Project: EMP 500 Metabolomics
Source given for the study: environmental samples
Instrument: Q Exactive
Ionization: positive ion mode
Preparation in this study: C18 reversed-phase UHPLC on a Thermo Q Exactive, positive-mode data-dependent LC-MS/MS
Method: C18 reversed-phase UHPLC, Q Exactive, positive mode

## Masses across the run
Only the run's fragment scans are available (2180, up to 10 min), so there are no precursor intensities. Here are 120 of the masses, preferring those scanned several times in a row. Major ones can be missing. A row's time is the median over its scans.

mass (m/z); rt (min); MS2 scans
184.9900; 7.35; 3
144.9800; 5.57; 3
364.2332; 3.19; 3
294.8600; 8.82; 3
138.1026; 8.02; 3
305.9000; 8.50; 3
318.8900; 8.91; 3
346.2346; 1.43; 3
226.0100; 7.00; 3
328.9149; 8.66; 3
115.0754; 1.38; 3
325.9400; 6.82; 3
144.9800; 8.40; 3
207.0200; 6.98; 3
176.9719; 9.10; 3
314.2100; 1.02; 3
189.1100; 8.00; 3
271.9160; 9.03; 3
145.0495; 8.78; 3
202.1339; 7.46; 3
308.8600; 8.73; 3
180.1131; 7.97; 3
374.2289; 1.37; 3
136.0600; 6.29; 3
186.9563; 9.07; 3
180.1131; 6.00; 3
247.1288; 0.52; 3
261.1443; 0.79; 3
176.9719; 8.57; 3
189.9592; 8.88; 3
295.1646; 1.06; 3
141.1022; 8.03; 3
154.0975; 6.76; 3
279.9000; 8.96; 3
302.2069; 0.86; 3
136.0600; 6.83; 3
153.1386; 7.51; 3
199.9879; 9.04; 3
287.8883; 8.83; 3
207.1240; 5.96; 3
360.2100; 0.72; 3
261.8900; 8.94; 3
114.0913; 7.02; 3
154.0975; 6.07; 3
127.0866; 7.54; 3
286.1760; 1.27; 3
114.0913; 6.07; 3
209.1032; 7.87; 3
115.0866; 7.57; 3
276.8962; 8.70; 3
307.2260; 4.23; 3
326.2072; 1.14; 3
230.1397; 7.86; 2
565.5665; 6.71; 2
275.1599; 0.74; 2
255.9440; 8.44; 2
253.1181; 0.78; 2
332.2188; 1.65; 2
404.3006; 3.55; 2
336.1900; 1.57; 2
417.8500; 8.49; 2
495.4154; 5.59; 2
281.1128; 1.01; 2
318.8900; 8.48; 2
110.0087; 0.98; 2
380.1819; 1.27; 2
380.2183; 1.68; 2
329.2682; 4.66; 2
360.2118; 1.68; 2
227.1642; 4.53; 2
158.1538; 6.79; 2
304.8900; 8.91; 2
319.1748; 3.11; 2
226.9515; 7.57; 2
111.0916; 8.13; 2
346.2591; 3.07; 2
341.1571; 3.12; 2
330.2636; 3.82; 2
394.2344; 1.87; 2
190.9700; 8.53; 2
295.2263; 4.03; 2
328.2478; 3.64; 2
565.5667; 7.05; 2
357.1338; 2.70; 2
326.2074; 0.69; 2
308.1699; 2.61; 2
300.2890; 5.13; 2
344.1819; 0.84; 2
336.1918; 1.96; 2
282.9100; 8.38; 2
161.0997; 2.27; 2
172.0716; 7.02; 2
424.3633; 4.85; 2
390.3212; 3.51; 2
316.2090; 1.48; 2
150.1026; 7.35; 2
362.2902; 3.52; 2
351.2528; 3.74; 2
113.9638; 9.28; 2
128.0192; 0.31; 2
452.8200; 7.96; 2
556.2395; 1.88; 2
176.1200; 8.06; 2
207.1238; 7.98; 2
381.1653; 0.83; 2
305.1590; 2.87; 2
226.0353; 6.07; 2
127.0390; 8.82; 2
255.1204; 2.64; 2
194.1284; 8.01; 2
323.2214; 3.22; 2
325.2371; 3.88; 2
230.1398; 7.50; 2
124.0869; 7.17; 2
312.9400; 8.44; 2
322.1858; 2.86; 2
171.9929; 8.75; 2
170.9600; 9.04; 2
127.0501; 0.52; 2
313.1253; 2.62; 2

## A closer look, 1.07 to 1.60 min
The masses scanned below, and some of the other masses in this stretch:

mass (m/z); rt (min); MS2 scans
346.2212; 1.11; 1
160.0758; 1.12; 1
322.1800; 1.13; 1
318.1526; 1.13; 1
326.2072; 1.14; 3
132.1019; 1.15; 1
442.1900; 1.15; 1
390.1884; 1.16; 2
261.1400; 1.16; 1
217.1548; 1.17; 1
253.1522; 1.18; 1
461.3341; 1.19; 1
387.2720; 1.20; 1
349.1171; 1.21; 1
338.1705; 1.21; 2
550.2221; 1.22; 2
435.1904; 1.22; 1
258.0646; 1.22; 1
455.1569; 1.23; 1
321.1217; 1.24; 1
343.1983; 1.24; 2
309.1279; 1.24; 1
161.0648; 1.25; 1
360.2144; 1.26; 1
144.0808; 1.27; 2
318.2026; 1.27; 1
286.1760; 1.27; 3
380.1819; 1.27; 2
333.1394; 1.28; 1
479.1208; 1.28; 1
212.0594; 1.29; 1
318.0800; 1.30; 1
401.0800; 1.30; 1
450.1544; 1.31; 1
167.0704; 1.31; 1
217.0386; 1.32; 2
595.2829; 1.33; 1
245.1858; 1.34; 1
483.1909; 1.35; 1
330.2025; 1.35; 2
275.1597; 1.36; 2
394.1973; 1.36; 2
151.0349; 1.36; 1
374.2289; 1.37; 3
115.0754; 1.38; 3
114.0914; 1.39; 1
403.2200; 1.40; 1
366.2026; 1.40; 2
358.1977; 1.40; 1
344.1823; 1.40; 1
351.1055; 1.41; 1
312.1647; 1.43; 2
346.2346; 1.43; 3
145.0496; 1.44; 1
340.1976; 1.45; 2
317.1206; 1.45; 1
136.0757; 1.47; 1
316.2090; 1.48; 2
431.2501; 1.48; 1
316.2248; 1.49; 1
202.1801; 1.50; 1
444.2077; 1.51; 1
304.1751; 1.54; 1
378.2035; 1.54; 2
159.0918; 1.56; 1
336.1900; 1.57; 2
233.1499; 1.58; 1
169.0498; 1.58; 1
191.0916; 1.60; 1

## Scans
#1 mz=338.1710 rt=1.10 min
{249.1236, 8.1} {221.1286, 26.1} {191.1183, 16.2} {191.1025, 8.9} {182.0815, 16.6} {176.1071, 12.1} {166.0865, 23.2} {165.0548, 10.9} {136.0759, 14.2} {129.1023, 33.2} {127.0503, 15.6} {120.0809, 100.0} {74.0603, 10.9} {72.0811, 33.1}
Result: Ion C16H24N3O5+, likely [M+H]+ of C16H23N3O5; structure open. Estimated probability 0.92.
Peaks:
72.0811 = C4H10N+
74.0603 = C3H8NO+
120.0809 = C8H10N+
127.0503 = C5H7N2O2+
129.1023 = C6H13N2O+
136.0759 = C8H10NO+
165.0548 = C9H9O3+
166.0865 = C9H12NO2+
176.1071 = C11H14NO+
182.0815 = C9H12NO3+
191.1025 = C7H15N2O4+
191.1183 = C11H15N2O+
221.1286 = C12H17N2O2+
249.1236 = C13H17N2O3+
Structure candidates for C16H23N3O5 [M+H]+, most likely first:
Gly-Val-Tyr, CC(C)C(NC(=O)CN)C(=O)NC(Cc1ccc(O)cc1)C(=O)O, p=0.19
Val-Gly-Tyr, CC(C)C(N)C(=O)NCC(=O)NC(Cc1ccc(O)cc1)C(=O)O, p=0.04
something else, p=0.77

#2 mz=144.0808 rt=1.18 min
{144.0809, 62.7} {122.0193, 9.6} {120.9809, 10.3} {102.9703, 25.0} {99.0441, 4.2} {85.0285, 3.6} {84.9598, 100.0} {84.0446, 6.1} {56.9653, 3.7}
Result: Best ion formula, uncertain: C10H10N+. Much of the strong signal is not assigned to this ion.

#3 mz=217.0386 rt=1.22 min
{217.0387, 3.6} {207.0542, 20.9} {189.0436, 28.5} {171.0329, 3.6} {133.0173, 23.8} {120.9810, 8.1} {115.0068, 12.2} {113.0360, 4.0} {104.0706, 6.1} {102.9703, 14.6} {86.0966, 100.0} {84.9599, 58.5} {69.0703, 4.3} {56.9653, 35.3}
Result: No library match. No confident formula. Neutral losses: CO to 189.0436.

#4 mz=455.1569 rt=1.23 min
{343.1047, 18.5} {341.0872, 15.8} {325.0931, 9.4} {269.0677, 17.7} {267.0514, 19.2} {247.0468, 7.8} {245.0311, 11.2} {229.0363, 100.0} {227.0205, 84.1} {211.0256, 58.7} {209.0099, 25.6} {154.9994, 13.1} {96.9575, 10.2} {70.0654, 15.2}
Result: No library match. Candidate ion formulas, none certain: C22H23N4O7+ 0.12. Low-mass fragments fit 70.0654 C4H8N+. Often a marker: 70.0654 (proline immonium); isomers are possible.

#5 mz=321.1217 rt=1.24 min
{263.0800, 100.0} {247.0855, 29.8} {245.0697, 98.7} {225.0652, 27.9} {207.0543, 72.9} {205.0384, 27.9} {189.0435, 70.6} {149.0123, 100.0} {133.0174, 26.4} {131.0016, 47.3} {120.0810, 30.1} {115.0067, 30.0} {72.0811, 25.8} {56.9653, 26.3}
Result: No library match. Candidate ion formulas, none certain: C11H21N4O5S+ 0.13. Low-mass fragments fit 120.0810 C8H10N+, 72.0811 C4H10N+. Often a marker: 120.0810 (phenylalanine immonium); isomers are possible.

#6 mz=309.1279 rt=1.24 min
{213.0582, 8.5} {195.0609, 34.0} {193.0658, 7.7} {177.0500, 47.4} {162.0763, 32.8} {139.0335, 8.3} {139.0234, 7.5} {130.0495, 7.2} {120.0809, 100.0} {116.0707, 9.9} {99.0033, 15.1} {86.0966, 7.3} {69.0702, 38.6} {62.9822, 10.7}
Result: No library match. No confident formula. Low-mass fragments fit 130.0495 C5H8NO3+, 120.0809 C8H10N+, 116.0707 C5H10NO2+, 86.0966 C5H12N+, 69.0702 C5H9+. Often a marker: 120.0809 (phenylalanine immonium); isomers are possible.

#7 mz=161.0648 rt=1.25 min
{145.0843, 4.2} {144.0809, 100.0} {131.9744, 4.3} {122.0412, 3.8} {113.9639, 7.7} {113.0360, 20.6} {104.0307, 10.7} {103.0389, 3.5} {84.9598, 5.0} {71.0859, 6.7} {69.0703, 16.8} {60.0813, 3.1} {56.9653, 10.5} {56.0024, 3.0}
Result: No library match. No confident formula. Low-mass fragments fit 71.0859 C5H11+, 69.0703 C5H9+.

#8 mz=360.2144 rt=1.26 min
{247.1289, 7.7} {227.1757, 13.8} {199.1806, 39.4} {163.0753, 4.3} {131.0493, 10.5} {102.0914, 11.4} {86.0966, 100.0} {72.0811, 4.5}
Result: Ion C16H30N3O6+, likely [M+H]+ of C16H29N3O6; structure open. Estimated probability 0.98.
Peaks:
72.0811 = C4H10N+
86.0966 = C5H12N+
102.0914 = C5H12NO+
131.0493 = C9H7O+
163.0753 = C10H11O2+
199.1806 = C11H23N2O+
227.1757 = C12H23N2O2+
247.1289 = C10H19N2O5+
Structure candidates for C16H29N3O6 [M+H]+, most likely first:
Ile-Ile-Asp, CCC(C)C(N)C(=O)NC(C(=O)NC(CC(=O)O)C(=O)O)C(C)CC, p=0.11
Ile-Leu-Asp, CCC(C)C(N)C(=O)NC(CC(C)C)C(=O)NC(CC(=O)O)C(=O)O, p=0.09
Leu-Ile-Asp, CCC(C)C(NC(=O)C(N)CC(C)C)C(=O)NC(CC(=O)O)C(=O)O, p=0.08
Leu-Leu-Asp, CC(C)CC(N)C(=O)NC(CC(C)C)C(=O)NC(CC(=O)O)C(=O)O, p=0.06
something else, p=0.66

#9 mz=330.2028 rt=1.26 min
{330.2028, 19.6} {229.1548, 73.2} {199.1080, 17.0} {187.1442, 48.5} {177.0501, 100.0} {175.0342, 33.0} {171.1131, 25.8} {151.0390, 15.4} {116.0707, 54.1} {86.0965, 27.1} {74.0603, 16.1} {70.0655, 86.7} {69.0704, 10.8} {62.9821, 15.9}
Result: Ion C15H28N3O5+, likely [M+H]+ of C15H27N3O5; structure open. Estimated probability 0.93. Likely class: Carboxylic acids and derivatives.
Peaks:
69.0704 = C5H9+
70.0655 = C4H8N+
74.0603 = C3H8NO+
86.0965 = C5H12N+
116.0707 = C5H10NO2+
151.0390 = C8H7O3+
171.1131 = C8H15N2O2+
175.0342 = C5H7N2O5+
177.0501 = C5H9N2O5+
187.1442 = C9H19N2O2+
199.1080 = C9H15N2O3+
229.1548 = C11H21N2O3+
330.2028 = C15H28N3O5+ precursor
Structure candidates for C15H27N3O5 [M+H]+, most likely first:
Thr-Ile-Pro, CCC(C)C(NC(=O)C(N)C(C)O)C(=O)N1CCCC1C(=O)O, p=0.18
Thr-Pro-Ile, CCC(C)C(NC(=O)C1CCCN1C(=O)C(N)C(C)O)C(=O)O, p=0.04
something else, p=0.78

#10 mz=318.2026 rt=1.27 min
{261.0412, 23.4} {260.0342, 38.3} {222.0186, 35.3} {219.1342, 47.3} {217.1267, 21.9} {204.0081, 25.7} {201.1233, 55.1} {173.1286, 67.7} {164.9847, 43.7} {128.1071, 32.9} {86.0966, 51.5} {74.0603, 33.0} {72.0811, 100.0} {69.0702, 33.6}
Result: Best ion formula, uncertain: C14H28N3O5+. Estimated probability 0.83.
Peaks:
69.0702 = C5H9+
72.0811 = C4H10N+
74.0603 = C3H8NO+
86.0966 = C5H12N+
128.1071 = C7H14NO+
173.1286 = C8H17N2O2+
201.1233 = C9H17N2O3+
219.1342 = C9H19N2O4+

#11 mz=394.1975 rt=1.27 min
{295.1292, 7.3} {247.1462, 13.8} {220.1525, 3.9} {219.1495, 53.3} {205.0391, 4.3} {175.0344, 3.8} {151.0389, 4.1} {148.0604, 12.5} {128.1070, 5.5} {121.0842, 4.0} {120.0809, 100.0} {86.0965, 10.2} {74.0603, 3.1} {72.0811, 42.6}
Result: Ion C19H28N3O6+, likely [M+H]+ of C19H27N3O6; structure open. A better scan would help confirm this. Estimated probability 0.86.
Peaks:
72.0811 = C4H10N+
86.0965 = C5H12N+
120.0809 = C8H10N+
128.1070 = C7H14NO+
148.0604 = C5H10NO4+
151.0389 = C8H7O3+
219.1495 = C13H19N2O+
295.1292 = C14H19N2O5+
Structure candidates for C19H27N3O6 [M+H]+, most likely first:
Phe-Val-Glu, CC(C)C(NC(=O)C(N)Cc1ccccc1)C(=O)NC(CCC(=O)O)C(=O)O, p=0.19
Val-Phe-Glu, CC(C)C(N)C(=O)NC(Cc1ccccc1)C(=O)NC(CCC(=O)O)C(=O)O, p=0.04
something else, p=0.77

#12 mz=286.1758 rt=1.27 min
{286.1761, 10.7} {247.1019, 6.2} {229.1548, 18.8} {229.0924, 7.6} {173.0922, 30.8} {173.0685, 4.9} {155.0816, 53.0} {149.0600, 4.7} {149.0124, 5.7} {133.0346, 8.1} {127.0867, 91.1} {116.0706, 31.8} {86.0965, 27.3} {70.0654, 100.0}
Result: Ion C13H24N3O4+, likely [M+H]+ of C13H23N3O4; structure open. Estimated probability 0.96.
Peaks:
70.0654 = C4H8N+
86.0965 = C5H12N+
116.0706 = C5H10NO2+
127.0867 = C6H11N2O+
149.0600 = C9H9O2+
155.0816 = C7H11N2O2+
173.0922 = C7H13N2O3+
229.1548 = C11H21N2O3+
286.1761 = C13H24N3O4+ precursor
Structure candidates for C13H23N3O4 [M+H]+, most likely first:
Gly-Pro-Ile, CCC(C)C(NC(=O)C1CCCN1C(=O)CN)C(=O)O, p=0.15
Gly-Pro-Leu, CC(C)CC(NC(=O)C1CCCN1C(=O)CN)C(=O)O, p=0.10
something else, p=0.75

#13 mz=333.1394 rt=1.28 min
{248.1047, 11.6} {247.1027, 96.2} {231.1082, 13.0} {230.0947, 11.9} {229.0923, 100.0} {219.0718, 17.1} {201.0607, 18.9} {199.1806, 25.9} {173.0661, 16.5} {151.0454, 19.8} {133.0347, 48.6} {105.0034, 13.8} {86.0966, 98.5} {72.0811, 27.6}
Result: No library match. No confident formula. Low-mass fragments fit 86.0966 C5H12N+, 72.0811 C4H10N+. Often a marker: 86.0966 (leucine or isoleucine immonium); isomers are possible.

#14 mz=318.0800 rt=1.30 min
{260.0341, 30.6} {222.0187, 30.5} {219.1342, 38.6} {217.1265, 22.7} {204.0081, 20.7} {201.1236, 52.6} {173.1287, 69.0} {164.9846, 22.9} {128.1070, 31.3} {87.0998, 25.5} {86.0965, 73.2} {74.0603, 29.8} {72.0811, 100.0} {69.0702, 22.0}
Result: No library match. No confident formula. Low-mass fragments fit 86.0965 C5H12N+, 74.0603 C3H8NO+, 72.0811 C4H10N+, 69.0702 C5H9+. Often a marker: 86.0965 (leucine or isoleucine immonium); isomers are possible.

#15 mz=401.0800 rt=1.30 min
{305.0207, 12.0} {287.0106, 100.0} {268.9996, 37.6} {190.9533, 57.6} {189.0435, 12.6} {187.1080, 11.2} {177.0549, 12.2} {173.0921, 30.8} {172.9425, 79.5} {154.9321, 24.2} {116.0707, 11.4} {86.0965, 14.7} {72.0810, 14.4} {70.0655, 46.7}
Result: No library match. No confident formula. Low-mass fragments fit 173.0921 C7H13N2O3+, 116.0707 C5H10NO2+, 86.0965 C5H12N+, 72.0810 C4H10N+, 70.0655 C4H8N+. Often a marker: 70.0655 (proline immonium); isomers are possible.

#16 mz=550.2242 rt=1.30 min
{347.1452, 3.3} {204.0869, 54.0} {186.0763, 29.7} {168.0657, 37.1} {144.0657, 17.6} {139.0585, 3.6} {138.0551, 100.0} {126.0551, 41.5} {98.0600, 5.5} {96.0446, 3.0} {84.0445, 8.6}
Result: Composition C22H36N3O13+; not identified further. Estimated probability 1.00. Likely class: Organooxygen compounds.
Peaks:
84.0445 = C4H6NO+
98.0600 = C5H8NO+
126.0551 = C6H8NO2+
138.0551 = C7H8NO2+
144.0657 = C6H10NO3+
168.0657 = C8H10NO3+
186.0763 = C8H12NO4+
204.0869 = C8H14NO5+

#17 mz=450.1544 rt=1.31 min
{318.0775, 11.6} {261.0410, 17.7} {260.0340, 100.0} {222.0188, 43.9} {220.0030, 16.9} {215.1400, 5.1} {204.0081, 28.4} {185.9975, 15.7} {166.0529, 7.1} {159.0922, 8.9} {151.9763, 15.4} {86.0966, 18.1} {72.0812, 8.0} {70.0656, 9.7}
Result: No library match. Candidate ion formulas, none certain: C17H28N3O9S+ 0.11. Low-mass fragments fit 86.0966 C5H12N+, 72.0812 C4H10N+, 70.0656 C4H8N+. Often a marker: 86.0966 (leucine or isoleucine immonium); isomers are possible.

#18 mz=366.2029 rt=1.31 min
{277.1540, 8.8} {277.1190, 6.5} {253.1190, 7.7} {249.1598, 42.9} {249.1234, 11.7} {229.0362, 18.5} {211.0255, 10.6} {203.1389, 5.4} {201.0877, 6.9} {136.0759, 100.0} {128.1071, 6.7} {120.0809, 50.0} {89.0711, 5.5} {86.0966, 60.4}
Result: [M+H]+ of C18H27N3O5; a weak lead is Tyr-Leu-Ala, CC(C)CC(NC(=O)C(N)Cc1ccc(O)cc1)C(=O)NC(C)C(=O)O or something close to it. Estimated probability 0.52.
Peaks:
86.0966 = C5H12N+
89.0711 = C3H9N2O+
120.0809 = C8H10N+
128.1071 = C7H14NO+
136.0759 = C8H10NO+
201.0877 = C8H13N2O4+
203.1389 = C9H19N2O3+
249.1234 = C13H17N2O3+
249.1598 = C14H21N2O2+
253.1190 = C12H17N2O4+
277.1190 = C14H17N2O4+
277.1540 = C15H21N2O3+
Structure candidates for C18H27N3O5 [M+H]+, most likely first:
Tyr-Leu-Ala, CC(C)CC(NC(=O)C(N)Cc1ccc(O)cc1)C(=O)NC(C)C(=O)O, p=0.08
Tyr-Ile-Ala, CCC(C)C(NC(=O)C(N)Cc1ccc(O)cc1)C(=O)NC(C)C(=O)O, p=0.03
something else, p=0.89

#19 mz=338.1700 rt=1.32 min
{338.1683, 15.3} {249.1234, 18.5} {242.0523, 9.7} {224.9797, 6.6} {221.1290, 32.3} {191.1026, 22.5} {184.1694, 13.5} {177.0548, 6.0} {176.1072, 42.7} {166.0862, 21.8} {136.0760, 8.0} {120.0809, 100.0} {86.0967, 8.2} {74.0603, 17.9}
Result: [M+H]+ of C16H23N3O5; a weak lead is Phe-Thr-Ala, CC(NC(=O)C(NC(=O)C(N)Cc1ccccc1)C(C)O)C(=O)O or something close to it. Estimated probability 0.61.
Peaks:
74.0603 = C3H8NO+
86.0967 = C5H12N+
120.0809 = C8H10N+
136.0760 = C8H10NO+
166.0862 = C9H12NO2+
176.1072 = C11H14NO+
177.0548 = C10H9O3+
191.1026 = C7H15N2O4+
221.1290 = C12H17N2O2+
249.1234 = C13H17N2O3+
338.1683 = C16H24N3O5+ precursor

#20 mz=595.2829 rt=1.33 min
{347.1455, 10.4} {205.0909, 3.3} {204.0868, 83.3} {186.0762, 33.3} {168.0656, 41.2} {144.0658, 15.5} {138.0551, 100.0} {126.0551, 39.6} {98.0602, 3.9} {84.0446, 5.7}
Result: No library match. No confident formula. Low-mass fragments fit 144.0658 C6H10NO3+, 84.0446 C4H6NO+.

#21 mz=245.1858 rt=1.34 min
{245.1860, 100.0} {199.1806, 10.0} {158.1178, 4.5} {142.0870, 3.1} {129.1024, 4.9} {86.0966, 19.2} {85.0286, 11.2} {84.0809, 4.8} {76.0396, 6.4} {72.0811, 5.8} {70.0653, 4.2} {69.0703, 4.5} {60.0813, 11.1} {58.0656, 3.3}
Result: Composition C12H25N2O3+; not identified further. Estimated probability 0.96.
Peaks:
58.0656 = C3H8N+
60.0813 = C3H10N+
69.0703 = C5H9+
70.0653 = C4H8N+
72.0811 = C4H10N+
76.0396 = C2H6NO2+
84.0809 = C5H10N+
85.0286 = C4H5O2+
86.0966 = C5H12N+
129.1024 = C6H13N2O+
142.0870 = C7H12NO2+
158.1178 = C8H16NO2+
199.1806 = C11H23N2O+
245.1860 = C12H25N2O3+ precursor

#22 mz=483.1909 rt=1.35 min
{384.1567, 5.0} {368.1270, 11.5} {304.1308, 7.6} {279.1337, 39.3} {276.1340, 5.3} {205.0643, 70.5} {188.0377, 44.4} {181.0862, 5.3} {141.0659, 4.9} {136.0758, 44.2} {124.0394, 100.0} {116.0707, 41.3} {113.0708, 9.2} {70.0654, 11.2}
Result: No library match. Candidate ion formulas, none certain: C29H27N2O5+ 0.19. Low-mass fragments fit 116.0707 C5H10NO2+, 113.0708 C5H9N2O+, 70.0654 C4H8N+.

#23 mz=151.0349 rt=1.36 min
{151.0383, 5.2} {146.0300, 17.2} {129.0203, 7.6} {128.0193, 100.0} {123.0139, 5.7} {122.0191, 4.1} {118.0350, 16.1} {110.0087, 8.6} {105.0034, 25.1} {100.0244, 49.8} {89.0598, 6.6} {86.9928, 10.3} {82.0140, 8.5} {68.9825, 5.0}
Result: Reads as magnesium adduct ion (MgC5H7N2O2+). Estimated probability 0.79.

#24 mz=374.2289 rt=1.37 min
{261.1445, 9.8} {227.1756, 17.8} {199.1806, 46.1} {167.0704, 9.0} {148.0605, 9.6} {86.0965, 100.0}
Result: Ion C17H32N3O6+, likely [M+H]+ of C17H31N3O6; structure open. Estimated probability 0.99.
Peaks:
86.0965 = C5H12N+
148.0605 = C5H10NO4+
167.0704 = C9H11O3+
199.1806 = C11H23N2O+
227.1756 = C12H23N2O2+
261.1445 = C11H21N2O5+
Structure candidates for C17H31N3O6 [M+H]+, most likely first:
Ile-Ile-Glu, CCC(C)C(N)C(=O)NC(C(=O)NC(CCC(=O)O)C(=O)O)C(C)CC, p=0.06
Leu-Leu-Glu, CC(C)CC(N)C(=O)NC(CC(C)C)C(=O)NC(CCC(=O)O)C(=O)O, p=0.06
Ile-Leu-Glu, CCC(C)C(N)C(=O)NC(CC(C)C)C(=O)NC(CCC(=O)O)C(=O)O, p=0.05
something else, p=0.83

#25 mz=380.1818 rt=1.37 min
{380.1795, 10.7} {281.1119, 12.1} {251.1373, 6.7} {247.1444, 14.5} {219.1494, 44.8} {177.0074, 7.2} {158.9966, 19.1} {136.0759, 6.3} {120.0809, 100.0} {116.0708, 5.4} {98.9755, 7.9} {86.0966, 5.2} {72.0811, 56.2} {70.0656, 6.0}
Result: [M+H]+ of C18H25N3O6; a weak lead is Val-Phe-Asp, CC(C)C(N)C(=O)NC(Cc1ccccc1)C(=O)NC(CC(=O)O)C(=O)O or something close to it. Estimated probability 0.61. Likely class: Polypeptides.
Peaks:
70.0656 = C4H8N+
72.0811 = C4H10N+
86.0966 = C5H12N+
116.0708 = C5H10NO2+
120.0809 = C8H10N+
136.0759 = C8H10NO+
219.1494 = C13H19N2O+
247.1444 = C14H19N2O2+
281.1119 = C13H17N2O5+
380.1795 = C18H26N3O6+ precursor

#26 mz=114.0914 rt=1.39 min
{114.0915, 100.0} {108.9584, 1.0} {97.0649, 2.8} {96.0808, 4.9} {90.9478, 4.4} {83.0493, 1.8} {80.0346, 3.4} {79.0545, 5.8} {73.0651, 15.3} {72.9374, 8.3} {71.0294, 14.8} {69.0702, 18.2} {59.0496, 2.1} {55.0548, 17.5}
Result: Composition C6H12NO+; not identified further. Estimated probability 1.00.
Peaks:
55.0548 = C4H7+
59.0496 = C3H7O+
69.0702 = C5H9+
73.0651 = C4H9O+
79.0545 = C6H7+
83.0493 = C5H7O+
96.0808 = C6H10N+
97.0649 = C6H9O+
114.0915 = C6H12NO+ precursor
Structure candidates, most likely first:
Caprolactam, OC1=NCCCCC1 as [M+H]+, p=0.24
Aminocaproic acid, NCCCCCC(=O)O as [M+H-H2O]+, p=0.10
something else, p=0.66

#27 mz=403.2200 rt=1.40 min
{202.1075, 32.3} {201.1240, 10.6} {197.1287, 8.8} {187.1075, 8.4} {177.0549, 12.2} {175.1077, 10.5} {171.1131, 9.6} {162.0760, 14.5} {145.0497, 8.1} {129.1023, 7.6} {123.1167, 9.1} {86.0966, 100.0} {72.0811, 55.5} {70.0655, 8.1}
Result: Ion C17H31N4O7+, likely [M+H]+ of C17H30N4O7; structure open. Estimated probability 0.91.
Peaks:
70.0655 = C4H8N+
72.0811 = C4H10N+
86.0966 = C5H12N+
123.1167 = C9H15+
129.1023 = C6H13N2O+
145.0497 = C6H9O4+
162.0760 = C6H12NO4+
171.1131 = C8H15N2O2+
175.1077 = C7H15N2O3+
177.0549 = C10H9O3+
187.1075 = C8H15N2O3+
197.1287 = C10H17N2O2+
201.1240 = C9H17N2O3+
202.1075 = C9H16NO4+

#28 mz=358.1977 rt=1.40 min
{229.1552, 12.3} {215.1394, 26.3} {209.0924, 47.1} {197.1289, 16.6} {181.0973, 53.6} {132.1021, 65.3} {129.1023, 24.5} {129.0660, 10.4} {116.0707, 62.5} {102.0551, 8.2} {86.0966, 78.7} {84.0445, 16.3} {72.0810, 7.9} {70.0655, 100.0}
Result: Ion C16H28N3O6+, likely [M+H]+ of C16H27N3O6; structure open. Estimated probability 0.96.
Peaks:
70.0655 = C4H8N+
72.0810 = C4H10N+
84.0445 = C4H6NO+
86.0966 = C5H12N+
102.0551 = C4H8NO2+
116.0707 = C5H10NO2+
129.0660 = C5H9N2O2+
129.1023 = C6H13N2O+
132.1021 = C6H14NO2+
181.0973 = C9H13N2O2+
197.1289 = C10H17N2O2+
209.0924 = C10H13N2O3+
215.1394 = C10H19N2O3+
229.1552 = C11H21N2O3+
Structure candidates for C16H27N3O6 [M+H]+, most likely first:
Glu-Pro-Ile, CCC(C)C(NC(=O)C1CCCN1C(=O)C(N)CCC(=O)O)C(=O)O, p=0.15
Glu-Pro-Leu, CC(C)CC(NC(=O)C1CCCN1C(=O)C(N)CCC(=O)O)C(=O)O, p=0.08
Glu-Ile-Pro, CCC(C)C(NC(=O)C(N)CCC(=O)O)C(=O)N1CCCC1C(=O)O, p=0.06
something else, p=0.71

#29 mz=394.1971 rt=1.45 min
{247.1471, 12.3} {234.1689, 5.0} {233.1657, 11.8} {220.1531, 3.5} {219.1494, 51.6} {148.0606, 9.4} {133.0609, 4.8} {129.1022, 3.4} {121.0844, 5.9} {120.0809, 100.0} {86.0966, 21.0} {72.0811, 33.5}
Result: Ion C19H28N3O6+, likely [M+H]+ of C19H27N3O6; structure open. A better scan would help confirm this. Estimated probability 0.91.
Peaks:
72.0811 = C4H10N+
86.0966 = C5H12N+
120.0809 = C8H10N+
133.0609 = C4H9N2O3+
148.0606 = C5H10NO4+
219.1494 = C13H19N2O+
233.1657 = C14H21N2O+
Structure candidates for C19H27N3O6 [M+H]+, most likely first:
Phe-Val-Glu, CC(C)C(NC(=O)C(N)Cc1ccccc1)C(=O)NC(CCC(=O)O)C(=O)O, p=0.21
Val-Phe-Glu, CC(C)C(N)C(=O)NC(Cc1ccccc1)C(=O)NC(CCC(=O)O)C(=O)O, p=0.05
something else, p=0.74

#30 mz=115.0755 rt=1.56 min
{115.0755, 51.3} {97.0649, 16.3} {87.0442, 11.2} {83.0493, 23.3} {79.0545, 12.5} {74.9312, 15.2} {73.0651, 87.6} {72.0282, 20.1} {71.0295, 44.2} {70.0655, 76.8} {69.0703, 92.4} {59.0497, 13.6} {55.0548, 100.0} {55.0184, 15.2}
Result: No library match. No confident formula. Neutral losses: CH4O to 83.0493, C2H2O to 73.0651, CH2O2 to 69.0703, C2H4O2 to 55.0548. Low-mass fragments fit 87.0442 C4H7O2+, 83.0493 C5H7O+, 73.0651 C4H9O+, 70.0655 C4H8N+, 69.0703 C5H9+, 59.0497 C3H7O+, 55.0548 C4H7+, 55.0184 C3H3O+. Often a marker: 70.0655 (proline immonium); isomers are possible.

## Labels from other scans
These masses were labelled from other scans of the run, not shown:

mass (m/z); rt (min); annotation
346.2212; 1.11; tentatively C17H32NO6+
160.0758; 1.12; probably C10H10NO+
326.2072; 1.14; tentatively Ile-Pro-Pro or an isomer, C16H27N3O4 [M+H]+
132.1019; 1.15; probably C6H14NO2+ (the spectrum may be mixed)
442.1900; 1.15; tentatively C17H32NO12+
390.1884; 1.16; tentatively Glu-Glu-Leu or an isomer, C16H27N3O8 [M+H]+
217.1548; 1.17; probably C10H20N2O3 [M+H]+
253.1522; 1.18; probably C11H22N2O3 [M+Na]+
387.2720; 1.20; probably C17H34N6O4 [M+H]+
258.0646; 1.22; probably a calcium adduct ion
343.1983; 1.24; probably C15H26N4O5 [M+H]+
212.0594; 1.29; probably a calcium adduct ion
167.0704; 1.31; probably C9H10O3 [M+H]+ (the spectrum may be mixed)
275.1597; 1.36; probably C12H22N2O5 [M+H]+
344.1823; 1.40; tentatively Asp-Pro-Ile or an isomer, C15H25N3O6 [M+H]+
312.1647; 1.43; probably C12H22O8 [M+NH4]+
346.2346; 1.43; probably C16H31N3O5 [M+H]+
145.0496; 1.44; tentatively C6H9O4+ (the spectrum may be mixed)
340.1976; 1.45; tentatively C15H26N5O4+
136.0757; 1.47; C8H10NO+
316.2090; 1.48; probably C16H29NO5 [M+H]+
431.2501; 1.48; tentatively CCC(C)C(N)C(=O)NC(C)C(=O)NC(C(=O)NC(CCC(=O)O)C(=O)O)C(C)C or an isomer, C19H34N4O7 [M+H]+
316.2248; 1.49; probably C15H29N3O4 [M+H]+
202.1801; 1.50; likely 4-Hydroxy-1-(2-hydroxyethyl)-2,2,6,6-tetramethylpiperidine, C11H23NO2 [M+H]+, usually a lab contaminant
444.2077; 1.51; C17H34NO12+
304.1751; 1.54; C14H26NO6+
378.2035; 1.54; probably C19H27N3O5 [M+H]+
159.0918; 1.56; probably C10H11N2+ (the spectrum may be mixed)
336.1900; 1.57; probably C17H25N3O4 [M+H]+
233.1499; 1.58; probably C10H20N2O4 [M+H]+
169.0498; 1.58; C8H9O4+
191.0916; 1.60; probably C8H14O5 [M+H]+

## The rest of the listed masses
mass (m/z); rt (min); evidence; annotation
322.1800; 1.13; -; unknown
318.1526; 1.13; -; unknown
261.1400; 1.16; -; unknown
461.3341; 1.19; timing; probably [2M+H]+ of the molecule that gives 253.1522 (C11H22N2O3)
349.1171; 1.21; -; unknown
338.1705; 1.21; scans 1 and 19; tentatively Phe-Thr-Ala or an isomer, C16H23N3O5 [M+H]+
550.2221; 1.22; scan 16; C22H36N3O13+
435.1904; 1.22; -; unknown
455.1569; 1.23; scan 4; unknown
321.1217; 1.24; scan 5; unknown
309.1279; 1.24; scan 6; unknown
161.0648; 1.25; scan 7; unknown
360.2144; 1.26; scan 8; probably C16H29N3O6 [M+H]+
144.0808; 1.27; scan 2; tentatively C10H10N+ (the spectrum may be mixed)
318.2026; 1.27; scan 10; tentatively C14H28N3O5+
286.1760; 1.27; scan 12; probably C13H23N3O4 [M+H]+
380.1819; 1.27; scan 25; tentatively Val-Phe-Asp or an isomer, C18H25N3O6 [M+H]+
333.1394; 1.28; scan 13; unknown
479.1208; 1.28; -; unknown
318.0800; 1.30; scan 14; unknown
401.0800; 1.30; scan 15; unknown
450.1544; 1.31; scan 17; unknown
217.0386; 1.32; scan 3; unknown
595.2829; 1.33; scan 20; unknown
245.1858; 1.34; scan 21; C12H25N2O3+
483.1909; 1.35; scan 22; unknown
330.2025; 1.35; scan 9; probably C15H27N3O5 [M+H]+
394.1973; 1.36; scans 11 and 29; probably C19H27N3O6 [M+H]+
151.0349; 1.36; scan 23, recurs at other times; probably a magnesium adduct ion (perhaps background, or a peak's tail)
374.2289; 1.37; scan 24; probably C17H31N3O6 [M+H]+
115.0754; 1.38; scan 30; unknown
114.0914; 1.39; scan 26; C6H12NO+
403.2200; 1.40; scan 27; probably C17H30N4O7 [M+H]+
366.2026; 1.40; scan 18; tentatively Tyr-Leu-Ala or an isomer, C18H27N3O5 [M+H]+
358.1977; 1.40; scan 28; probably C16H27N3O6 [M+H]+
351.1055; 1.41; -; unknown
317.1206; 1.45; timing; probably [M+Na]+ of the molecule that gives 312.1647 (C12H22O8)

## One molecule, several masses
- At 1.18 min, 2 masses probably come from one molecule, C11H22N2O3: 253.1522 [M+Na]+ and 461.3341 [2M+H]+.
- At 1.43 min, 2 masses probably come from one molecule, C12H22O8: 312.1647 [M+NH4]+ and 317.1206 [M+Na]+.